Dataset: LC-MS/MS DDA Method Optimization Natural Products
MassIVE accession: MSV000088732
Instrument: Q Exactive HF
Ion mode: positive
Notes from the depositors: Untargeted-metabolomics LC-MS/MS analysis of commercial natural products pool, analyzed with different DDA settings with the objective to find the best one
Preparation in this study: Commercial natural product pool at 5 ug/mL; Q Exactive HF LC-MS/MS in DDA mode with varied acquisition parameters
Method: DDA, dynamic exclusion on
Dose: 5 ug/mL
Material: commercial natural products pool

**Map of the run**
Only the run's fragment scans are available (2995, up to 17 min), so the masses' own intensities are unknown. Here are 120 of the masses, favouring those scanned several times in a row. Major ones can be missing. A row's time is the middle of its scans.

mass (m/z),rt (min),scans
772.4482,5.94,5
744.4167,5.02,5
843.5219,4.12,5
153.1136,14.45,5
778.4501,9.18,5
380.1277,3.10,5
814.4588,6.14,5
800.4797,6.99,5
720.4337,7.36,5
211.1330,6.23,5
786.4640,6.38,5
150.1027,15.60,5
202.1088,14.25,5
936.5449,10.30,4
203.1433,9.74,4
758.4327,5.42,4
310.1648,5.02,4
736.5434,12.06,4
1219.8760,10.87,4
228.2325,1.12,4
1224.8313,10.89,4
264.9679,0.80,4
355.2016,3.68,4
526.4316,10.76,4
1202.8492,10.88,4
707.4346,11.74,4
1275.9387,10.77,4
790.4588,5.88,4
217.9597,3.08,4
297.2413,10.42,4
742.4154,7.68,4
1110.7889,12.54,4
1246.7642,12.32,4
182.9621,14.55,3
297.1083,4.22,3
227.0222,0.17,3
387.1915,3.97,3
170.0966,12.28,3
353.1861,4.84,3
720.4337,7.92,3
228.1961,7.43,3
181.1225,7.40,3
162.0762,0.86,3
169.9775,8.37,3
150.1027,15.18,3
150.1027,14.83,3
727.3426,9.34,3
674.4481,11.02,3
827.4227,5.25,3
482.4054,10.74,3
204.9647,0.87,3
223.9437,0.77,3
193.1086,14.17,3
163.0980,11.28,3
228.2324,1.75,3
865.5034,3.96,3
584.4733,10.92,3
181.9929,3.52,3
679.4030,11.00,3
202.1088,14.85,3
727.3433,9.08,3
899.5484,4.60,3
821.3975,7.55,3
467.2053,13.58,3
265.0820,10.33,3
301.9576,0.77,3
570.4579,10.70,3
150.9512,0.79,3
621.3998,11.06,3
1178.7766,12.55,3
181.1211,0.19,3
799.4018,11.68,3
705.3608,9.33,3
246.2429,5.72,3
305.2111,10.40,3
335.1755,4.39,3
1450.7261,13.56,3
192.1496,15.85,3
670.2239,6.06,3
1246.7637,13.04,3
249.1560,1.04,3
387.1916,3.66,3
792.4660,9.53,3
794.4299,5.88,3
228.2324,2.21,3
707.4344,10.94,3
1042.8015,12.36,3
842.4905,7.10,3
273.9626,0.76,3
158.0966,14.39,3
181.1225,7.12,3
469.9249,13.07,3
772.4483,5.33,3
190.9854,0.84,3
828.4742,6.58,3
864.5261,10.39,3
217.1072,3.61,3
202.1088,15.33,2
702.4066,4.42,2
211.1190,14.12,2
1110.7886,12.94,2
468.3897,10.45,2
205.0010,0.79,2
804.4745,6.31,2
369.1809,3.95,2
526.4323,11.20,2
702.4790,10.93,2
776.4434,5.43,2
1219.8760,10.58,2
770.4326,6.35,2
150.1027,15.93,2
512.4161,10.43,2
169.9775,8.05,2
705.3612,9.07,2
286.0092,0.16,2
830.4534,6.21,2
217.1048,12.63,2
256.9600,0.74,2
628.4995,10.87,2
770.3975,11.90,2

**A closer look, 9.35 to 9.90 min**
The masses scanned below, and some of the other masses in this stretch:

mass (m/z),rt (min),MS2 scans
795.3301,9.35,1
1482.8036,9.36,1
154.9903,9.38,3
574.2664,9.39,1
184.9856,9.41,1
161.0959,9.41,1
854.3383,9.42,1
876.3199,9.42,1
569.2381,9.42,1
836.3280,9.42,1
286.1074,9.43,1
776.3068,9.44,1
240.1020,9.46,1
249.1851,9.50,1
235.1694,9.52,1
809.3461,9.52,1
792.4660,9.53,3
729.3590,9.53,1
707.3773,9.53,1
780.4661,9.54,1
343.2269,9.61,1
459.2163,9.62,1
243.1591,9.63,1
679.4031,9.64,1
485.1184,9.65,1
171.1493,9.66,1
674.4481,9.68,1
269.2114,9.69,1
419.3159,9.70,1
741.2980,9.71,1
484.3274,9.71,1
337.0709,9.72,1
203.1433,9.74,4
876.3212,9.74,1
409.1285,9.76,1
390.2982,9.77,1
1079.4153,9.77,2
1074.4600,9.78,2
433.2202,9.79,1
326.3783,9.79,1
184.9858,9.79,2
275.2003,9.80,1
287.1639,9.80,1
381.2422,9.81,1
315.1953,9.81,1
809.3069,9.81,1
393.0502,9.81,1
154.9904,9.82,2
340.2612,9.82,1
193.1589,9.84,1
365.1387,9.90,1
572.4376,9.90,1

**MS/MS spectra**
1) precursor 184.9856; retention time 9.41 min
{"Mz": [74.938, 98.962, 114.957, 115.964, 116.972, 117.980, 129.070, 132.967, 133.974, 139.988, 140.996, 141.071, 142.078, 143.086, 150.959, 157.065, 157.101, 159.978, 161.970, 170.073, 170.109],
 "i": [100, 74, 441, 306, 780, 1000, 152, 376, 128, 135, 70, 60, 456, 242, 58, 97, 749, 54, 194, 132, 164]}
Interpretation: Likely inorganic or metal-containing ion. This scan alone may not settle the call.

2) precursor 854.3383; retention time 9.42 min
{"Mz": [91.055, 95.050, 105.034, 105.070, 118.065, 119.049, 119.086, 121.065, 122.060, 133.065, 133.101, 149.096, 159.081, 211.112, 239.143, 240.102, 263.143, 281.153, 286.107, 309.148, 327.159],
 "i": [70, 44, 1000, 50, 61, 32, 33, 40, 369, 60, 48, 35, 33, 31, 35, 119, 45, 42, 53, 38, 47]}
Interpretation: Tentatively Paclitaxel, CC(=O)OC1C(=O)C2(C)C(O)CC3OCC3(OC(C)=O)C2C(OC(=O)c2ccccc2)C2(O)CC(OC(=O)C(O)C(NC(=O)c3ccccc3)c3ccccc3)C(C)=C1C2(C)C (C47H51NO14, [M+H]+). Class: Prenol lipids.
Possible structures for C47H51NO14 [M+H]+ (probability):
0.53 Paclitaxel, CC(=O)OC1C(=O)C2(C)C(O)CC3OCC3(OC(C)=O)C2C(OC(=O)c2ccccc2)C2(O)CC(OC(=O)C(O)C(NC(=O)c3ccccc3)c3ccccc3)C(C)=C1C2(C)C
0.05 CC(=O)OC1C(=O)C2(C)C(O)CC3OCC3(OC(=O)c3ccccc3)C2C(OC(C)=O)C2(O)CC(OC(=O)C(O)C(NC(=O)c3ccccc3)c3ccccc3)C(C)=C1C2(C)C
0.42 not listed
Peaks:
m/z 327.159 C20H23O4+
m/z 286.107 C16H16NO4+
m/z 281.153 C19H21O2+
m/z 263.143 C19H19O+
m/z 240.102 C15H14NO2+
m/z 133.101 C10H13+
m/z 133.065 C9H9O+
m/z 122.060 C7H8NO+
m/z 121.065 C8H9O+
m/z 118.065 C8H8N+
m/z 105.070 C8H9+
m/z 105.034 C7H5O+
m/z 95.050 C6H7O+
m/z 91.055 C7H7+

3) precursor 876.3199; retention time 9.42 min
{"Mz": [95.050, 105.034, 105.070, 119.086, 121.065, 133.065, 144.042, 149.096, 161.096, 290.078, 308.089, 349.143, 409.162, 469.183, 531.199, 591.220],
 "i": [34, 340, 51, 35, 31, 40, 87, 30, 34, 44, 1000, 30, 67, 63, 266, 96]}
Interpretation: Comes out with scan 2, and the two masses fit one molecule, C47H51NO14, as [M+H]+ there and [M+Na]+ here. Tentatively Paclitaxel, CC(=O)OC1C(=O)C2(C)C(O)CC3OCC3(OC(C)=O)C2C(OC(=O)c2ccccc2)C2(O)CC(OC(=O)C(O)C(NC(=O)c3ccccc3)c3ccccc3)C(C)=C1C2(C)C (C47H51NO14, [M+Na]+). Class: Prenol lipids.
Possible structures for C47H51NO14 [M+Na]+ (probability):
0.56 Paclitaxel, CC(=O)OC1C(=O)C2(C)C(O)CC3OCC3(OC(C)=O)C2C(OC(=O)c2ccccc2)C2(O)CC(OC(=O)C(O)C(NC(=O)c3ccccc3)c3ccccc3)C(C)=C1C2(C)C
0.05 CC(=O)OC1C(=O)C2(C)C(O)CC3OCC3(OC(=O)c3ccccc3)C2C(OC(C)=O)C2(O)CC(OC(=O)C(O)C(NC(=O)c3ccccc3)c3ccccc3)C(C)=C1C2(C)C
0.04 CC(=O)OC1C(=O)C2(C)C(O)CC(OC(C)=O)C3(CO3)C2C(OC(=O)c2ccccc2)C2(O)CC(OC(=O)C(O)C(NC(=O)c3ccccc3)c3ccccc3)C(C)=C1C2(C)C
0.35 not listed
Peaks:
m/z 591.220 C31H36NaO10+
m/z 531.199 C29H32NaO8+
m/z 469.183 C24H30NaO8+
m/z 409.162 C22H26NaO6+
m/z 308.089 C16H15NNaO4+
m/z 290.078 C16H13NNaO3+
m/z 144.042 C7H7NNaO+
m/z 133.065 C9H9O+
m/z 105.070 C8H9+
m/z 105.034 C7H5O+

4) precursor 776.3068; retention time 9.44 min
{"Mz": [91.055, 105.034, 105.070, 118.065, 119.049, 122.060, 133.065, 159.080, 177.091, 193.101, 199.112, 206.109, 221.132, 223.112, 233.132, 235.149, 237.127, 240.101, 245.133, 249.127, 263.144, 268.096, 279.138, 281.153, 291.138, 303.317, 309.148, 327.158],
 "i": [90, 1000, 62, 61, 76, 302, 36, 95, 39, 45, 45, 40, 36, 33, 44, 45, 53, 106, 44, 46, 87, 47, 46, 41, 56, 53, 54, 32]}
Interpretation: Best ion formula, uncertain: C45H46NO11+.
Possible structures (probability):
0.14 CC(=O)OC1C2=C(C)C(OC(=O)C(O)C(NC(=O)c3ccccc3)c3ccccc3)CC(O)(C(OC(=O)c3ccccc3)c3ccccc3C1OC(C)=O)C2(C)C as [M+H]+
0.07 C=C1C2=CC(=O)C3(C)C(O)CC4OCC4(OC(C)=O)C3C(OC(=O)c3ccccc3)C(O)(CC1OC(=O)C(O)C(NC(=O)c1ccccc1)c1ccccc1)C2(C)C as [M+H-H2O]+
0.79 not listed
Peaks:
m/z 291.138 C20H19O2+
m/z 279.138 C19H19O2+
m/z 263.144 C19H19O+
m/z 249.127 C18H17O+
m/z 245.133 C19H17+
m/z 237.127 C17H17O+
m/z 235.149 C18H19+
m/z 233.132 C18H17+
m/z 199.112 C14H15O+
m/z 193.101 C15H13+
m/z 159.080 C11H11O+
m/z 122.060 C7H8NO+
m/z 119.049 C8H7O+
m/z 118.065 C8H8N+
m/z 105.070 C8H9+
m/z 105.034 C7H5O+
m/z 91.055 C7H7+

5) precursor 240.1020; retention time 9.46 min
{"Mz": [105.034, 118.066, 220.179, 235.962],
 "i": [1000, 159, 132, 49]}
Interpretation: C15H14NO2+; most likely C15H13NO2 as [M+H]+. No structure assigned.
Possible structures for C15H13NO2 [M+H]+ (probability):
0.07 n-(2-oxo-2-phenylethyl)benzamide, O=C(CNC(=O)c1ccccc1)c1ccccc1
0.03 [(E)-1-phenylethylideneamino] benzoate, CC(=NOC(=O)c1ccccc1)c1ccccc1
0.90 not listed
Peaks:
m/z 118.066 C8H8N+
m/z 105.034 C7H5O+

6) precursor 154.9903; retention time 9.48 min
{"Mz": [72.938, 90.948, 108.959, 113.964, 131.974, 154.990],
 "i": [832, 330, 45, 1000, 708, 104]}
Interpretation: Likely inorganic or metal-containing ion.

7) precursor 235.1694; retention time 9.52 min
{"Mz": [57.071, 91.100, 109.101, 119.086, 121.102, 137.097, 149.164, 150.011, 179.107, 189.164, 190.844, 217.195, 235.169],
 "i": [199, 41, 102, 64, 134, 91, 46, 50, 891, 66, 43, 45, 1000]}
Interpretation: C15H23O2+; most likely C15H22O2 as [M+H]+. No structure assigned.
Possible structures for C15H22O2 [M+H]+ (probability):
0.44 3,5-Ditert-butyl-4-hydroxybenzaldehyde, CC(C)(C)c1cc(C=O)cc(C(C)(C)C)c1O
0.16 3,5-Di-tert-butylsalicylaldehyde, CC(C)(C)c1cc(C=O)c(O)c(C(C)(C)C)c1
0.05 3,5-Di-tert-butylbenzoic acid, CC(C)(C)c1cc(C(=O)O)cc(C(C)(C)C)c1
0.35 not listed
Peaks:
m/z 235.169 C15H23O2+ precursor
m/z 189.164 C14H21+
m/z 179.107 C11H15O2+
m/z 137.097 C9H13O+
m/z 121.102 C9H13+
m/z 119.086 C9H11+
m/z 109.101 C8H13+
m/z 57.071 C4H9+

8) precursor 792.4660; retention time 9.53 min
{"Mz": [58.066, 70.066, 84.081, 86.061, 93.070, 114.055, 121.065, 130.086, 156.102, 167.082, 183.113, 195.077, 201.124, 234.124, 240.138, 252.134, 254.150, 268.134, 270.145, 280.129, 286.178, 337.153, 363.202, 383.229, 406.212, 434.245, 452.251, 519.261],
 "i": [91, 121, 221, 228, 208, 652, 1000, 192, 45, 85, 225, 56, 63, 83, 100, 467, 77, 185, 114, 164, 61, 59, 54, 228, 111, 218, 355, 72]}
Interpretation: By mass alone: 167.082 C8H11N2O2+, 130.086 C6H12NO2+, 121.065 C8H9O+, 114.055 C5H8NO2+, 93.070 C7H9+, 86.061 C4H8NO+.

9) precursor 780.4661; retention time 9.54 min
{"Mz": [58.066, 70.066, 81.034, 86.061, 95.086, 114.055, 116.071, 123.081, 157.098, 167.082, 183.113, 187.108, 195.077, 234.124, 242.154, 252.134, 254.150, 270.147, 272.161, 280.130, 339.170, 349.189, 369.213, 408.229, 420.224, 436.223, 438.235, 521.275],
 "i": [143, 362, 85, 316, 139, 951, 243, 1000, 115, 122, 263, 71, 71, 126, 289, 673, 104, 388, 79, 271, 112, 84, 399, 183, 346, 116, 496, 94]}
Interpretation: By mass alone: 167.082 C8H11N2O2+, 123.081 C8H11O+, 116.071 C5H10NO2+, 114.055 C5H8NO2+, 95.086 C7H11+, 81.034 C5H5O+.

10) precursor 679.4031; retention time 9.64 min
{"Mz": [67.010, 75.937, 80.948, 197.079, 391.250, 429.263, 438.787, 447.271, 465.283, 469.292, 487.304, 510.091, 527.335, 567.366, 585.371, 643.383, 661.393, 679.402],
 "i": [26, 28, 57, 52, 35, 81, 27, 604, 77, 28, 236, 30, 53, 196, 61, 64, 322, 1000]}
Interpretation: [M+Na]+ of C35H60O11; a weak lead is Monensin B, COC(C(C)C(=O)O)C(C)C1OC2(CCC(C)(C3CCC(C)(C4OC(C5OC(O)(CO)C(C)CC5C)CC4C)O3)O2)CC(O)C1C or something close to it. Class: Fatty Acyls.
Possible structures for C35H60O11 [M+Na]+ (probability):
0.25 Monensin B, COC(C(C)C(=O)O)C(C)C1OC2(CCC(C)(C3CCC(C)(C4OC(C5OC(O)(CO)C(C)CC5C)CC4C)O3)O2)CC(O)C1C
0.75 not listed
Peaks:
m/z 679.402 C35H60NaO11+ precursor
m/z 661.393 C35H58NaO10+
m/z 527.335 C30H48NaO6+
m/z 487.304 C27H44NaO6+
m/z 469.292 C27H42NaO5+
m/z 465.283 C24H42NaO7+
m/z 447.271 C24H40NaO6+
m/z 429.263 C24H38NaO5+
m/z 197.079 C8H14NaO4+

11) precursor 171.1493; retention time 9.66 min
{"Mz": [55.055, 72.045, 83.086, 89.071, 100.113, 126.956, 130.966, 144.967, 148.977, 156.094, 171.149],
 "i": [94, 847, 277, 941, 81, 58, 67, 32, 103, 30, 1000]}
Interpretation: C9H19N2O+; most likely C9H18N2O as [M+H]+. No structure assigned.
Possible structures for C9H18N2O [M+H]+ (probability):
0.15 3-Cyclohexyl-1,1-dimethylurea, CN(C)C(=O)NC1CCCCC1
0.85 not listed
Peaks:
m/z 171.149 C9H19N2O+ precursor
m/z 100.113 C6H14N+
m/z 89.071 C3H9N2O+
m/z 83.086 C6H11+
m/z 72.045 C3H6NO+
m/z 55.055 C4H7+

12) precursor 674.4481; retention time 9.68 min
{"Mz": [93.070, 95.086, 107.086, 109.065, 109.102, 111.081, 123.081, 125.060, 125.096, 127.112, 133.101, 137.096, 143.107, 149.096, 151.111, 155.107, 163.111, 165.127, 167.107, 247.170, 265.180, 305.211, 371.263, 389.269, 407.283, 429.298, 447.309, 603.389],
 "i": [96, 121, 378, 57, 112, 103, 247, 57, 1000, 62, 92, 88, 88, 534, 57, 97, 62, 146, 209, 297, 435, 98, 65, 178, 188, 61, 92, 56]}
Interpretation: Appears at about the same time as scan 10, and the two masses fit one molecule, C35H60O11, as [M+Na]+ there and [M+NH4]+ here. [M+NH4]+ of C35H60O11; a weak lead is Monensin B, COC(C(C)C(=O)O)C(C)C1OC2(CCC(C)(C3CCC(C)(C4OC(C5OC(O)(CO)C(C)CC5C)CC4C)O3)O2)CC(O)C1C or something close to it. Class: Fatty Acyls.
Possible structures for C35H60O11 [M+NH4]+ (probability):
0.24 Monensin B, COC(C(C)C(=O)O)C(C)C1OC2(CCC(C)(C3CCC(C)(C4OC(C5OC(O)(CO)C(C)CC5C)CC4C)O3)O2)CC(O)C1C
0.05 CCC1(C2OC(C3OC(O)(CO)C(C)CC3C)CC2C)CCC(C2(C)CCC3(CC(O)C(C)C(C(C)C(O)C(C)C(=O)O)O3)O2)O1
0.71 not listed
Peaks:
m/z 603.389 C35H55O8+
m/z 305.211 C19H29O3+
m/z 265.180 C16H25O3+
m/z 247.170 C16H23O2+
m/z 167.107 C10H15O2+
m/z 165.127 C11H17O+
m/z 163.111 C11H15O+
m/z 155.107 C9H15O2+
m/z 149.096 C10H13O+
m/z 143.107 C8H15O2+
m/z 137.096 C9H13O+
m/z 133.101 C10H13+
m/z 127.112 C8H15O+
m/z 125.096 C8H13O+
m/z 125.060 C7H9O2+
m/z 123.081 C8H11O+
m/z 111.081 C7H11O+
m/z 109.102 C8H13+
m/z 109.065 C7H9O+
m/z 107.086 C8H11+
m/z 95.086 C7H11+
m/z 93.070 C7H9+

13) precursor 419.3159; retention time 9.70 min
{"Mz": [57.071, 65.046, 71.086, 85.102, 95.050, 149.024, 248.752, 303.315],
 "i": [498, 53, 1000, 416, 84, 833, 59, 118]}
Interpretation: C26H43O4+; most likely C26H42O4 as [M+H]+. No structure assigned. Class: Benzene and substituted derivatives.
Peaks:
m/z 149.024 C8H5O3+
m/z 95.050 C6H7O+
m/z 85.102 C6H13+
m/z 71.086 C5H11+
m/z 57.071 C4H9+

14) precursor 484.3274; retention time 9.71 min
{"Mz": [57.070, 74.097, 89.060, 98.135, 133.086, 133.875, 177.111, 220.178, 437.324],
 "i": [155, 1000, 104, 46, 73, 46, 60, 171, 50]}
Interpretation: By mass alone: 133.086 C6H13O3+, 89.060 C4H9O2+.

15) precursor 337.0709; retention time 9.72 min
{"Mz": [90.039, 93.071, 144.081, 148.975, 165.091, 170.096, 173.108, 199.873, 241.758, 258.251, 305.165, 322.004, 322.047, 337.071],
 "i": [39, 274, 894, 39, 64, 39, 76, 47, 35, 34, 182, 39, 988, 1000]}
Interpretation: By mass alone: 173.108 C11H13N2+, 165.091 C10H13O2+, 144.081 C10H10N+.

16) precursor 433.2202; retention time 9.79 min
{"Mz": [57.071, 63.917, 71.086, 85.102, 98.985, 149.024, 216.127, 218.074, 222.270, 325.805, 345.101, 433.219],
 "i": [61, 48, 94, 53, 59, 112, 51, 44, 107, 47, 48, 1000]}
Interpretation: Best ion formula, uncertain: C22H34NaO7+. This scan alone may not settle the call.
Peaks:
m/z 433.219 C22H34NaO7+ precursor
m/z 218.074 C16H10O+•
m/z 149.024 C8H5O3+
m/z 85.102 C6H13+
m/z 71.086 C5H11+
m/z 57.071 C4H9+

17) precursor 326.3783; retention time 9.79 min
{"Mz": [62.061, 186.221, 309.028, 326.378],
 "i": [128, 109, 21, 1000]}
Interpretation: Best ion formula, uncertain: C22H48N+.

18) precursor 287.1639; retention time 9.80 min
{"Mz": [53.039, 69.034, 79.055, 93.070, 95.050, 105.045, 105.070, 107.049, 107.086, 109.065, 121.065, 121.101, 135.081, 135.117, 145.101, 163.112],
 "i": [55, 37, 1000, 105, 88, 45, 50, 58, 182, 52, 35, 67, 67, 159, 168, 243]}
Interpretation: Best ion formula, uncertain: C18H23O3+. This spectrum alone may not be enough to confirm it.
Peaks:
m/z 163.112 C11H15O+
m/z 145.101 C11H13+
m/z 135.117 C10H15+
m/z 135.081 C9H11O+
m/z 121.101 C9H13+
m/z 109.065 C7H9O+
m/z 107.086 C8H11+
m/z 107.049 C7H7O+
m/z 105.070 C8H9+
m/z 95.050 C6H7O+
m/z 93.070 C7H9+
m/z 79.055 C6H7+
m/z 53.039 C4H5+

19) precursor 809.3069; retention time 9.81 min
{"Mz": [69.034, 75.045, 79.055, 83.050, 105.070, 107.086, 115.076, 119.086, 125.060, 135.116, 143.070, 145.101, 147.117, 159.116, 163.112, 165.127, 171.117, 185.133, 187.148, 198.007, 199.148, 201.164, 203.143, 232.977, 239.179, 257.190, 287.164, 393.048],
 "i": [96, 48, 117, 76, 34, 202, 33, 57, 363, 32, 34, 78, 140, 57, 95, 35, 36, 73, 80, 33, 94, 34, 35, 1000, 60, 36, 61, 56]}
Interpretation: [M+H]+ of C41H54Cl2O12; a weak lead is CCc1c(Cl)c(O)c(Cl)c(O)c1C(=O)OC1C(C)OC(OCC2=CC=CCC(O)C(C)=CC(CC)C=C(C)C=C(C)C3CC(OC2=O)C(C)O3)C(OC)C1O or something close to it.
Peaks:
m/z 287.164 C18H23O3+
m/z 239.179 C18H23+
m/z 232.977 C9H7Cl2O3+
m/z 199.148 C15H19+
m/z 187.148 C14H19+
m/z 185.133 C14H17+
m/z 163.112 C11H15O+
m/z 159.116 C12H15+
m/z 147.117 C11H15+
m/z 145.101 C11H13+
m/z 125.060 C7H9O2+
m/z 119.086 C9H11+
m/z 107.086 C8H11+
m/z 83.050 C5H7O+
m/z 79.055 C6H7+
m/z 75.045 C3H7O2+
m/z 69.034 C4H5O+

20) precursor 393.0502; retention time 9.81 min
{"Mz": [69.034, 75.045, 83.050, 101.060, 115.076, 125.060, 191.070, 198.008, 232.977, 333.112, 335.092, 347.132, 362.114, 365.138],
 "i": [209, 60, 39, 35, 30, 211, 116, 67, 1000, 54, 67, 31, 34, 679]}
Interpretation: By mass alone: 125.060 C7H9O2+, 75.045 C3H7O2+.

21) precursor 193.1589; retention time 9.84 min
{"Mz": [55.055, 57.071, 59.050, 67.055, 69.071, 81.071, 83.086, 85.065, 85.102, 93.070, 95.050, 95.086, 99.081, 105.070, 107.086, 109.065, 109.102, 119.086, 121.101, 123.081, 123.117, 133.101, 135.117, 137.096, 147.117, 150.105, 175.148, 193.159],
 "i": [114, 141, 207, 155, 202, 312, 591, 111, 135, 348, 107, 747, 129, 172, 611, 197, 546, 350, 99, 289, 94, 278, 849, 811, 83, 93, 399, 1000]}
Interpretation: C13H21O+; most likely C13H20O as [M+H]+. No structure assigned.
Possible structures for C13H20O [M+H]+ (probability):
0.29 beta-ionone, CC(=O)C=CC1=C(C)CCCC1(C)C
0.04 2-methyl-3-(2,6,6-trimethylcyclohex-2-en-1-yl)prop-2-enal, CC(C=O)=CC1C(C)=CCCC1(C)C
0.04 3a,6-dimethyl-6a-propan-2-yl-3,4-dihydro-1H-pentalen-2-one, CC1=CCC2(C)CC(=O)CC12C(C)C
0.03 CC(C)=C1CCC2(C)CC(=O)CC12C
0.60 not listed
Peaks:
m/z 193.159 C13H21O+ precursor
m/z 175.148 C13H19+
m/z 150.105 C10H14O+•
m/z 147.117 C11H15+
m/z 137.096 C9H13O+
m/z 135.117 C10H15+
m/z 133.101 C10H13+
m/z 123.117 C9H15+
m/z 123.081 C8H11O+
m/z 121.101 C9H13+
m/z 119.086 C9H11+
m/z 109.102 C8H13+
m/z 109.065 C7H9O+
m/z 107.086 C8H11+
m/z 105.070 C8H9+
m/z 99.081 C6H11O+
m/z 95.086 C7H11+
m/z 95.050 C6H7O+
m/z 93.070 C7H9+
m/z 85.102 C6H13+
m/z 85.065 C5H9O+
m/z 83.086 C6H11+
m/z 81.071 C6H9+
m/z 69.071 C5H9+
m/z 67.055 C5H7+
m/z 59.050 C3H7O+
m/z 57.071 C4H9+
m/z 55.055 C4H7+

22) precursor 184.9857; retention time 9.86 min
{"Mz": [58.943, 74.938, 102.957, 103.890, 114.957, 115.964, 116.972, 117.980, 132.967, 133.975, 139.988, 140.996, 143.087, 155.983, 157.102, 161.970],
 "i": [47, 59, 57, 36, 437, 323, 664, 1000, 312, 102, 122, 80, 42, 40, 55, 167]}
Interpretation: Likely inorganic or metal-containing ion.

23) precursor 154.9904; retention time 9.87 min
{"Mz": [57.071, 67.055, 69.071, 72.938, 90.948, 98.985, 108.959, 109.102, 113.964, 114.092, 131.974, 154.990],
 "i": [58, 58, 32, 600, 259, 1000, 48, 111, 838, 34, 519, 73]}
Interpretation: Likely inorganic or metal-containing ion.

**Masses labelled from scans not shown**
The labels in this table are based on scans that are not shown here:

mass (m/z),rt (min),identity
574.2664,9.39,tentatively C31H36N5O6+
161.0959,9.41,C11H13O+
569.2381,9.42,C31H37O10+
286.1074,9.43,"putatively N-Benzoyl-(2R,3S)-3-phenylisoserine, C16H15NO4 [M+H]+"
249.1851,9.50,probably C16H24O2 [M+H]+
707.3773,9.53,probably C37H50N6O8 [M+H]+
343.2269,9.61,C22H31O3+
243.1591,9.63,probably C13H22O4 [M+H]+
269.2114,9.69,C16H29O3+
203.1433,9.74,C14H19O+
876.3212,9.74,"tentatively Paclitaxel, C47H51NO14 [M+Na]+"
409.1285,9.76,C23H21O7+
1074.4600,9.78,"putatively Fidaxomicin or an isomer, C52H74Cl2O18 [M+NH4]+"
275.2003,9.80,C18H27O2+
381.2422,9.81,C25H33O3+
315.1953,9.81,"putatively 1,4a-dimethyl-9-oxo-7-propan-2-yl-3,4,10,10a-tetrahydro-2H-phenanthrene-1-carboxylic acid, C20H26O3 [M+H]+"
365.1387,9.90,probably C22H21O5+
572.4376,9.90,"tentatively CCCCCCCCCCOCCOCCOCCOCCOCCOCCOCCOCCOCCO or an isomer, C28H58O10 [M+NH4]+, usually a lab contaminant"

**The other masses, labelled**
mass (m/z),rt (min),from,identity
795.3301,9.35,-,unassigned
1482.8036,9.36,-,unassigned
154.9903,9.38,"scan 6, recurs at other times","probably an inorganic or metal-containing ion (perhaps background, or a peak's tail)"
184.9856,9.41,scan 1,probably an inorganic or metal-containing ion
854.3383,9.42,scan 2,"tentatively Paclitaxel, C47H51NO14 [M+H]+"
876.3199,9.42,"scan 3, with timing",probably [M+Na]+ of the molecule that gives 854.3383 (tentatively Paclitaxel)
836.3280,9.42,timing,probably [M+H-H2O]+ of the molecule that gives 854.3383 (tentatively Paclitaxel)
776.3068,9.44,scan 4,tentatively C45H46NO11+
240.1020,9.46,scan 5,probably C15H13NO2 [M+H]+
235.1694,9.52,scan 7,probably C15H22O2 [M+H]+
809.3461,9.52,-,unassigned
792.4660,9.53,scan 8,unassigned
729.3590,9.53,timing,probably [M+Na]+ of the molecule that gives 707.3773 (C37H50N6O8)
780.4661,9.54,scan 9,unassigned
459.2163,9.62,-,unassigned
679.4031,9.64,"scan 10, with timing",probably [M+Na]+ of the molecule that gives 674.4481 (tentatively Monensin B or an isomer)
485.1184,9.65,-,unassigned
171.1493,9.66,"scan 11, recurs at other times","probably C9H18N2O [M+H]+ (perhaps background, or a peak's tail)"
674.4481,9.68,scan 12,"tentatively Monensin B or an isomer, C35H60O11 [M+NH4]+"
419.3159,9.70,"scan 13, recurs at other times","probably C26H42O4 [M+H]+ (perhaps background, or a peak's tail)"
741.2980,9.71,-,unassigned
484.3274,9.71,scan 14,unassigned
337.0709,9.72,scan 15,unassigned
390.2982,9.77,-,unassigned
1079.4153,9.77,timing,probably [M+Na]+ of the molecule that gives 1074.4600 (putatively Fidaxomicin or an isomer)
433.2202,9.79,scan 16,tentatively C22H34NaO7+
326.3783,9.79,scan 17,tentatively C22H48N+
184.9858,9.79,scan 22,probably an inorganic or metal-containing ion
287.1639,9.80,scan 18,tentatively C18H23O3+
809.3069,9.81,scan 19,"tentatively CCc1c(Cl)c(O)c(Cl)c(O)c1C(=O)OC1C(C)OC(OCC2=CC=CCC(O)C(C)=CC(CC)C=C(C)C=C(C)C3CC(OC2=O)C(C)O3)C(OC)C1O or an isomer, C41H54Cl2O12 [M+H]+"
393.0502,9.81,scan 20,unassigned
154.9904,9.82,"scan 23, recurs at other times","probably an inorganic or metal-containing ion (perhaps background, or a peak's tail)"
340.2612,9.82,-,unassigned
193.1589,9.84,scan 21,probably C13H20O [M+H]+

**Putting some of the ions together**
- At 9.42 min, 3 masses probably come from one molecule, tentatively Paclitaxel (C47H51NO14): 854.3383 [M+H]+, 876.3199 [M+Na]+ and 836.3280 [M+H-H2O]+.
- At 9.53 min, 2 masses probably come from one molecule, C37H50N6O8: 707.3773 [M+H]+ and 729.3590 [M+Na]+.
- At 9.68 min, 2 masses probably come from one molecule, tentatively Monensin B or an isomer (C35H60O11): 674.4481 [M+NH4]+ and 679.4031 [M+Na]+.
- At 9.78 min, 2 masses probably come from one molecule, putatively Fidaxomicin or an isomer (C52H74Cl2O18): 1074.4600 [M+NH4]+ and 1079.4153 [M+Na]+.